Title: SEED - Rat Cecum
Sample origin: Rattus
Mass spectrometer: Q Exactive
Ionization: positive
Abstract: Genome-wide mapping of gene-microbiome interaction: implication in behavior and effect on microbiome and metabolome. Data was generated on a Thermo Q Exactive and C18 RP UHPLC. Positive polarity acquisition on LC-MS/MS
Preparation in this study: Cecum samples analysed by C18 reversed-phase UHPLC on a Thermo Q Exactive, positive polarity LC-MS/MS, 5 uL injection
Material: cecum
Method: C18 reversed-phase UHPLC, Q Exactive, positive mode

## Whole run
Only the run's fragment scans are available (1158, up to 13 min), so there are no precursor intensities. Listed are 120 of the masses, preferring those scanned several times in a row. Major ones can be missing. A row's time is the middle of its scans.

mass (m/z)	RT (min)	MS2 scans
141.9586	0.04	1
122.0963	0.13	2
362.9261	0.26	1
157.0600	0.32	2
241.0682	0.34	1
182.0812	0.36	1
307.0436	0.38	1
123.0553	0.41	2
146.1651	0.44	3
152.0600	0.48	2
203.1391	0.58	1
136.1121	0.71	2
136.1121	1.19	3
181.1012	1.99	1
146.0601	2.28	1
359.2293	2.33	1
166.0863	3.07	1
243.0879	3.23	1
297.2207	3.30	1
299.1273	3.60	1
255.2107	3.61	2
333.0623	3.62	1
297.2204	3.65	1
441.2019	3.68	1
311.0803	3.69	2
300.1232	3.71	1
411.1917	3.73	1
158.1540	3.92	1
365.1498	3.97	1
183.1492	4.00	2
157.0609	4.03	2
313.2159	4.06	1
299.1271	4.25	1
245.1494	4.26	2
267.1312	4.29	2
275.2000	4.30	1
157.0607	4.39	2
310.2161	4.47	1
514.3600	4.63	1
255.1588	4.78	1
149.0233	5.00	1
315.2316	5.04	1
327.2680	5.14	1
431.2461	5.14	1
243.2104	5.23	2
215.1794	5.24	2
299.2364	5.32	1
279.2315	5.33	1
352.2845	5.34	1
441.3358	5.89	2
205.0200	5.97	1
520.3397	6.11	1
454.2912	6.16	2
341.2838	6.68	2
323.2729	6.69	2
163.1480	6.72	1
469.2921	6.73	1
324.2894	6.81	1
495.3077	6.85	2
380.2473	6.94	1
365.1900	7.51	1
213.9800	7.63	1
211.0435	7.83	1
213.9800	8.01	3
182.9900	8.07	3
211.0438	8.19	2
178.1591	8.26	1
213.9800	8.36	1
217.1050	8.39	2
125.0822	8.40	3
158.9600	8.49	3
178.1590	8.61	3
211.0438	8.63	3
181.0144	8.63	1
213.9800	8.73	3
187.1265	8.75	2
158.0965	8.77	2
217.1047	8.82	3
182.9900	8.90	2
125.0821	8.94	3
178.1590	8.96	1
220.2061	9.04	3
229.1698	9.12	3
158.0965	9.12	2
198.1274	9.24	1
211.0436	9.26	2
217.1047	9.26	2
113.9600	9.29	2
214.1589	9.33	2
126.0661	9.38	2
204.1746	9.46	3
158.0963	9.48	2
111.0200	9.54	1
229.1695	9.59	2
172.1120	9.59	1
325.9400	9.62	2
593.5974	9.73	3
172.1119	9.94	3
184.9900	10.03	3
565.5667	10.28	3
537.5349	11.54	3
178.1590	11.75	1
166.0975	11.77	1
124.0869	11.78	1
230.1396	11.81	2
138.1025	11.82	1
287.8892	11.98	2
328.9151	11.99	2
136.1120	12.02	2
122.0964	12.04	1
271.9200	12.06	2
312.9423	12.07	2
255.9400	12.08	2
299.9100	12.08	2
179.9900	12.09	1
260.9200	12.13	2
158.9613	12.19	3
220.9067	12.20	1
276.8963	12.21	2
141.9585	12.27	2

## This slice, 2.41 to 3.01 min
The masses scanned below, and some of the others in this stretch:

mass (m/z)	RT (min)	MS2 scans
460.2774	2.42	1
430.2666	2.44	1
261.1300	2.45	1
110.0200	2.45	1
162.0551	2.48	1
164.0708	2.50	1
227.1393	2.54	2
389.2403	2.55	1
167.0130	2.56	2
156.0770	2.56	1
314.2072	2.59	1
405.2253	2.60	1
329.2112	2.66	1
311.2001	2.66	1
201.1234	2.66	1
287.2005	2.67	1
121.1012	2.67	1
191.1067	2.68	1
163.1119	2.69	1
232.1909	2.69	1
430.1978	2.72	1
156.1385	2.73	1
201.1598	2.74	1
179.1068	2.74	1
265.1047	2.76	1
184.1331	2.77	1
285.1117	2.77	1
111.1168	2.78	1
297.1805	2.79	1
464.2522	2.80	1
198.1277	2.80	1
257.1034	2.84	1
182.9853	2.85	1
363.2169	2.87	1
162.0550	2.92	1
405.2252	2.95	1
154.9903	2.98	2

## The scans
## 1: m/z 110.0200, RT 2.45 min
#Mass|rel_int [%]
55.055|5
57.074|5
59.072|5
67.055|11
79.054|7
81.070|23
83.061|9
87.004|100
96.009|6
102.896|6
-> Reads as inorganic or metal-containing ion. A better scan would help confirm this. Estimated probability 0.90.

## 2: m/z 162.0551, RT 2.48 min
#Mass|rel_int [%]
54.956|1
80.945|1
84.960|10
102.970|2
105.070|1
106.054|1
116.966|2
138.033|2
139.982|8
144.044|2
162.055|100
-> Likely magnesium adduct ion: MgC3H12N3OS+. Estimated probability 0.56.

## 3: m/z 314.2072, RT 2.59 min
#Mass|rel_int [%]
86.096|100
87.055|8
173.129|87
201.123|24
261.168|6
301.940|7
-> Best ion formula, uncertain: C15H28N3O4+. Estimated probability 0.68.
Peak assignments:
- m/z 201.123 C9H17N2O3+
- m/z 173.129 C8H17N2O2+
- m/z 87.055 C3H7N2O+
- m/z 86.096 C5H12N+

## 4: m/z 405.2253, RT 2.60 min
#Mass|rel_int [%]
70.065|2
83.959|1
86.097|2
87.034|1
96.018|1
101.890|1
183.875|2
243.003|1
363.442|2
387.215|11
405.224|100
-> Losses from the precursor: H2O to 387.215. Fragments with one fitting formula: 86.097 C5H12N+, 70.065 C4H8N+. Often a marker: 86.097 (leucine or isoleucine immonium), 70.065 (proline immonium); isomers are possible.

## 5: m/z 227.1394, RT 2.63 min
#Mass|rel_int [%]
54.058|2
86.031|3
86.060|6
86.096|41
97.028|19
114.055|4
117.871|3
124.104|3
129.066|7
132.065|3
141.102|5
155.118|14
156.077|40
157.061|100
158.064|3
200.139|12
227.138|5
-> [M+H]+ of C11H18N2O3; a weak lead is pentobarbital, CCCC(C)C1(CC)C(=O)NC(=O)NC1=O or something close to it. Estimated probability 0.62.
Structure candidates for C11H18N2O3 [M+H]+, most likely first:
- 0.43 pentobarbital, CCCC(C)C1(CC)C(=O)NC(=O)NC1=O
- 0.11 5-ethyl-5-pentan-3-yl-1,3-diazinane-2,4,6-trione, CCC(CC)C1(CC)C(=O)NC(=O)NC1=O
- 0.04 5-ethyl-1-pentan-2-yl-1,3-diazinane-2,4,6-trione, CCCC(C)N1C(=O)NC(=O)C(CC)C1=O
- 0.04 5-ethyl-5-(3-methylbutan-2-yl)-1,3-diazinane-2,4,6-trione, CCC1(C(C)C(C)C)C(=O)NC(=O)NC1=O
- 0.38 something else
Peak assignments:
- m/z 227.138 C11H19N2O3+ (precursor)
- m/z 157.061 C6H9N2O3+
- m/z 155.118 C8H15N2O+
- m/z 141.102 C7H13N2O+
- m/z 129.066 C5H9N2O2+
- m/z 114.055 C5H8NO2+
- m/z 97.028 C5H5O2+
- m/z 86.096 C5H12N+
- m/z 86.060 C4H8NO+

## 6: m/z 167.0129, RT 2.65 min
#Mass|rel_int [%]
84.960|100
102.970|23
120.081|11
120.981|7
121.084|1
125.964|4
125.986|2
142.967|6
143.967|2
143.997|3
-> Likely calcium adduct ion: CaC5H7N2O2+. Estimated probability 0.86.

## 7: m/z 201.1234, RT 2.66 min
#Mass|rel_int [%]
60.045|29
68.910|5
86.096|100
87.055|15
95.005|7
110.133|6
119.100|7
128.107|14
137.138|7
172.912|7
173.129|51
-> C9H17N2O3+; most likely C9H16N2O3 as [M+H]+. No structure assigned. Estimated probability 0.84.
Structure candidates for C9H16N2O3 [M+H]+, most likely first:
- 0.21 Cyclo-(Ile-Ser), CCC(C)C1NC(=O)C(CO)NC1=O
- 0.19 CC(C)CC1N=C(O)C(CO)N=C1O
- 0.60 something else
Peak assignments:
- m/z 173.129 C8H17N2O2+
- m/z 128.107 C7H14NO+
- m/z 87.055 C3H7N2O+
- m/z 86.096 C5H12N+
- m/z 60.045 C2H6NO+

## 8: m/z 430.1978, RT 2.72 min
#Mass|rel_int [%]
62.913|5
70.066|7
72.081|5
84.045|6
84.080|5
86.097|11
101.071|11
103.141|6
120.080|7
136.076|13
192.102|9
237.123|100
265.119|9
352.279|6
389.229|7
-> Likely Thr-Tyr-Phe, CC(O)C(N)C(=O)NC(Cc1ccc(O)cc1)C(=O)NC(Cc1ccccc1)C(=O)O or a close isomer (C22H27N3O6, [M+H]+). Estimated probability 0.72.
Peak assignments:
- m/z 265.119 C13H17N2O4+
- m/z 237.123 C12H17N2O3+
- m/z 192.102 C11H14NO2+
- m/z 136.076 C8H10NO+
- m/z 120.080 C8H10N+
- m/z 101.071 C4H9N2O+
- m/z 86.097 C5H12N+
- m/z 84.080 C5H10N+
- m/z 84.045 C4H6NO+
- m/z 72.081 C4H10N+
- m/z 70.066 C4H8N+

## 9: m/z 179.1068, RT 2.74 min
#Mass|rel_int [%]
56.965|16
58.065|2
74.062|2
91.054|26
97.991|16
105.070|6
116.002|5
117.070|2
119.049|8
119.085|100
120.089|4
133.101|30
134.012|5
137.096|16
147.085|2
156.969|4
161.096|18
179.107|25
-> C11H15O2+; most likely C11H14O2 as [M+H]+. No structure assigned. Estimated probability 0.76.
Peak assignments:
- m/z 179.107 C11H15O2+ (precursor)
- m/z 161.096 C11H13O+
- m/z 137.096 C9H13O+
- m/z 133.101 C10H13+
- m/z 119.085 C9H11+
- m/z 119.049 C8H7O+
- m/z 105.070 C8H9+
- m/z 91.054 C7H7+

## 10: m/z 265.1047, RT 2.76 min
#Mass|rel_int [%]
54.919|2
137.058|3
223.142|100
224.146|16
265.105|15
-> Best ion formula, uncertain: C12H18NaO5+. This ion alone may not settle the call. Much of the strong signal is not assigned to this ion.

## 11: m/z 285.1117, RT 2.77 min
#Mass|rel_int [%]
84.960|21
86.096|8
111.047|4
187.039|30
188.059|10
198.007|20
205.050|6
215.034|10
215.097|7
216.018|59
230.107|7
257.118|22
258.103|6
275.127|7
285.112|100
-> Likely calcium adduct ion: CaC11H21N2O4+. Estimated probability 0.69.

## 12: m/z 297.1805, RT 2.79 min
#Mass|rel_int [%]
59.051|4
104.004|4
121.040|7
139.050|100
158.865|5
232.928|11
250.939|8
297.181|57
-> C15H25N2O4+; most likely C15H24N2O4 as [M+H]+. No structure assigned. A better scan would help confirm this. Estimated probability 0.78.
Structure candidates for C15H24N2O4 [M+H]+, most likely first:
- 0.10 CCOC(=O)c1cnn(C)c1COC1CCCC(OC)C1
- 0.90 something else
Peak assignments:
- m/z 297.181 C15H25N2O4+ (precursor)
- m/z 139.050 C6H7N2O2+
- m/z 121.040 C6H5N2O+

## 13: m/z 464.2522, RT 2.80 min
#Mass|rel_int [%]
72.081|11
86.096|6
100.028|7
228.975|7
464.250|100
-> C25H35N3NaO4+; most likely C25H35N3O4 as [M+Na]+. No structure assigned. This ion alone may not settle the call. Estimated probability 0.78.
Peak assignments:
- m/z 464.250 C25H35N3NaO4+ (precursor)
- m/z 86.096 C5H12N+
- m/z 72.081 C4H10N+

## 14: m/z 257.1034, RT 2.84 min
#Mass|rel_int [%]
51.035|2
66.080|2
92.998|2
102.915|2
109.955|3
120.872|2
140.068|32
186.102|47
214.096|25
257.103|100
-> [M+H]+ of C13H12N4O2, probably Lumiflavin, Cc1cc2nc3c(O)nc(=O)nc-3n(C)c2cc1C. Estimated probability 0.81. Likely class: Pteridines and derivatives.
Structure candidates for C13H12N4O2 [M+H]+, most likely first:
- 0.81 Lumiflavin, Cc1cc2nc3c(O)nc(=O)nc-3n(C)c2cc1C
- 0.19 something else
Peak assignments:
- m/z 257.103 C13H13N4O2+ (precursor)
- m/z 214.096 C12H12N3O+
- m/z 186.102 C11H12N3+
- m/z 140.068 C5H8N4O+•

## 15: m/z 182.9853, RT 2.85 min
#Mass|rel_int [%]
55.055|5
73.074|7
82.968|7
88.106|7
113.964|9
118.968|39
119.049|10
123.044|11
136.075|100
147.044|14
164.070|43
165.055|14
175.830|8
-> Reads as inorganic or metal-containing ion. A better scan would help confirm this. Estimated probability 0.78.

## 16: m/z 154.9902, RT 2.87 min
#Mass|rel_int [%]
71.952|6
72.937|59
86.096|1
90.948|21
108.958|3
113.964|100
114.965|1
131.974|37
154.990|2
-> Reads as inorganic or metal-containing ion. Estimated probability 0.80.

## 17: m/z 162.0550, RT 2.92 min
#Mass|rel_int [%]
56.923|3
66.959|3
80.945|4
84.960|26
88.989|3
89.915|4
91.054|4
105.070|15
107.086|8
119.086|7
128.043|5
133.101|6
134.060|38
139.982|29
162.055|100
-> The ion is C9H8NO2+. A better scan would help confirm this.

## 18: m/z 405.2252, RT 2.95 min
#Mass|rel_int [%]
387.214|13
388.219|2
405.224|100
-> C21H34NaO6+; most likely C21H34O6 as [M+Na]+. No structure assigned. Estimated probability 0.98.
Structure candidates for C21H34O6 [M+Na]+, most likely first:
- 0.16 Sarcostin, CC(O)C1(O)CCC2(O)C3(O)CC=C4CC(O)CCC4(C)C3CC(O)C12C
- 0.03 CC(O)C1(O)CCC2(O)C3CC=C4CC(O)CCC4(C)C3C(O)C2(O)C1C
- 0.81 something else
Peak assignments:
- m/z 405.224 C21H34NaO6+ (precursor)
- m/z 387.214 C21H32NaO5+

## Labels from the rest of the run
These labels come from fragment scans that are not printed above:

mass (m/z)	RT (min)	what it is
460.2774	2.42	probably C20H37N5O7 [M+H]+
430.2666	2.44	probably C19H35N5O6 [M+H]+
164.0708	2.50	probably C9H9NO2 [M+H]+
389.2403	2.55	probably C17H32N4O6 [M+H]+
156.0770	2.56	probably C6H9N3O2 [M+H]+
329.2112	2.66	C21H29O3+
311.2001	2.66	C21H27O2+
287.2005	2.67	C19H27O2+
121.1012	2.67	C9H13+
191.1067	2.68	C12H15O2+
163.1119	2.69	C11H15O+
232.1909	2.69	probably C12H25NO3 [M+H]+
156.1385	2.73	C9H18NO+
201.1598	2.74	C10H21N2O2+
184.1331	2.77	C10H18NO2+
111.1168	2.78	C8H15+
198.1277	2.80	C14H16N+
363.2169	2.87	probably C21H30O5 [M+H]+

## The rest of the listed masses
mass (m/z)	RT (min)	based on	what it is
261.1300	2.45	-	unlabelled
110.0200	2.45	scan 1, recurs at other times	probably an inorganic or metal-containing ion (perhaps background, or a peak's tail)
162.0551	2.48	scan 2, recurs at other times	probably a magnesium adduct ion (perhaps background, or a peak's tail)
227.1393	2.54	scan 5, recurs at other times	tentatively pentobarbital or an isomer, C11H18N2O3 [M+H]+ (perhaps background, or a peak's tail)
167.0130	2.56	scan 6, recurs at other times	probably a calcium adduct ion (perhaps background, or a peak's tail)
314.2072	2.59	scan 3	tentatively C15H28N3O4+
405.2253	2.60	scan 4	unlabelled
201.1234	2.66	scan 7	probably C9H16N2O3 [M+H]+
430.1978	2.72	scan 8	likely Thr-Tyr-Phe or an isomer, C22H27N3O6 [M+H]+
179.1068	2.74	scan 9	probably C11H14O2 [M+H]+
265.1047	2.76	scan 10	tentatively C12H18NaO5+ (the spectrum may be mixed)
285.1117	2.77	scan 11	probably a calcium adduct ion
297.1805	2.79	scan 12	probably C15H24N2O4 [M+H]+
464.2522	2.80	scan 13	probably C25H35N3O4 [M+Na]+
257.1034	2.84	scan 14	likely Lumiflavin, C13H12N4O2 [M+H]+
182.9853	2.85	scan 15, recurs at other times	probably an inorganic or metal-containing ion (perhaps background, or a peak's tail)
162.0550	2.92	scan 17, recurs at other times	probably C9H8NO2+ (perhaps background, or a peak's tail)
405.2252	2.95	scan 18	probably C21H34O6 [M+Na]+
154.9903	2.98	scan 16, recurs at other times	probably an inorganic or metal-containing ion (perhaps background, or a peak's tail)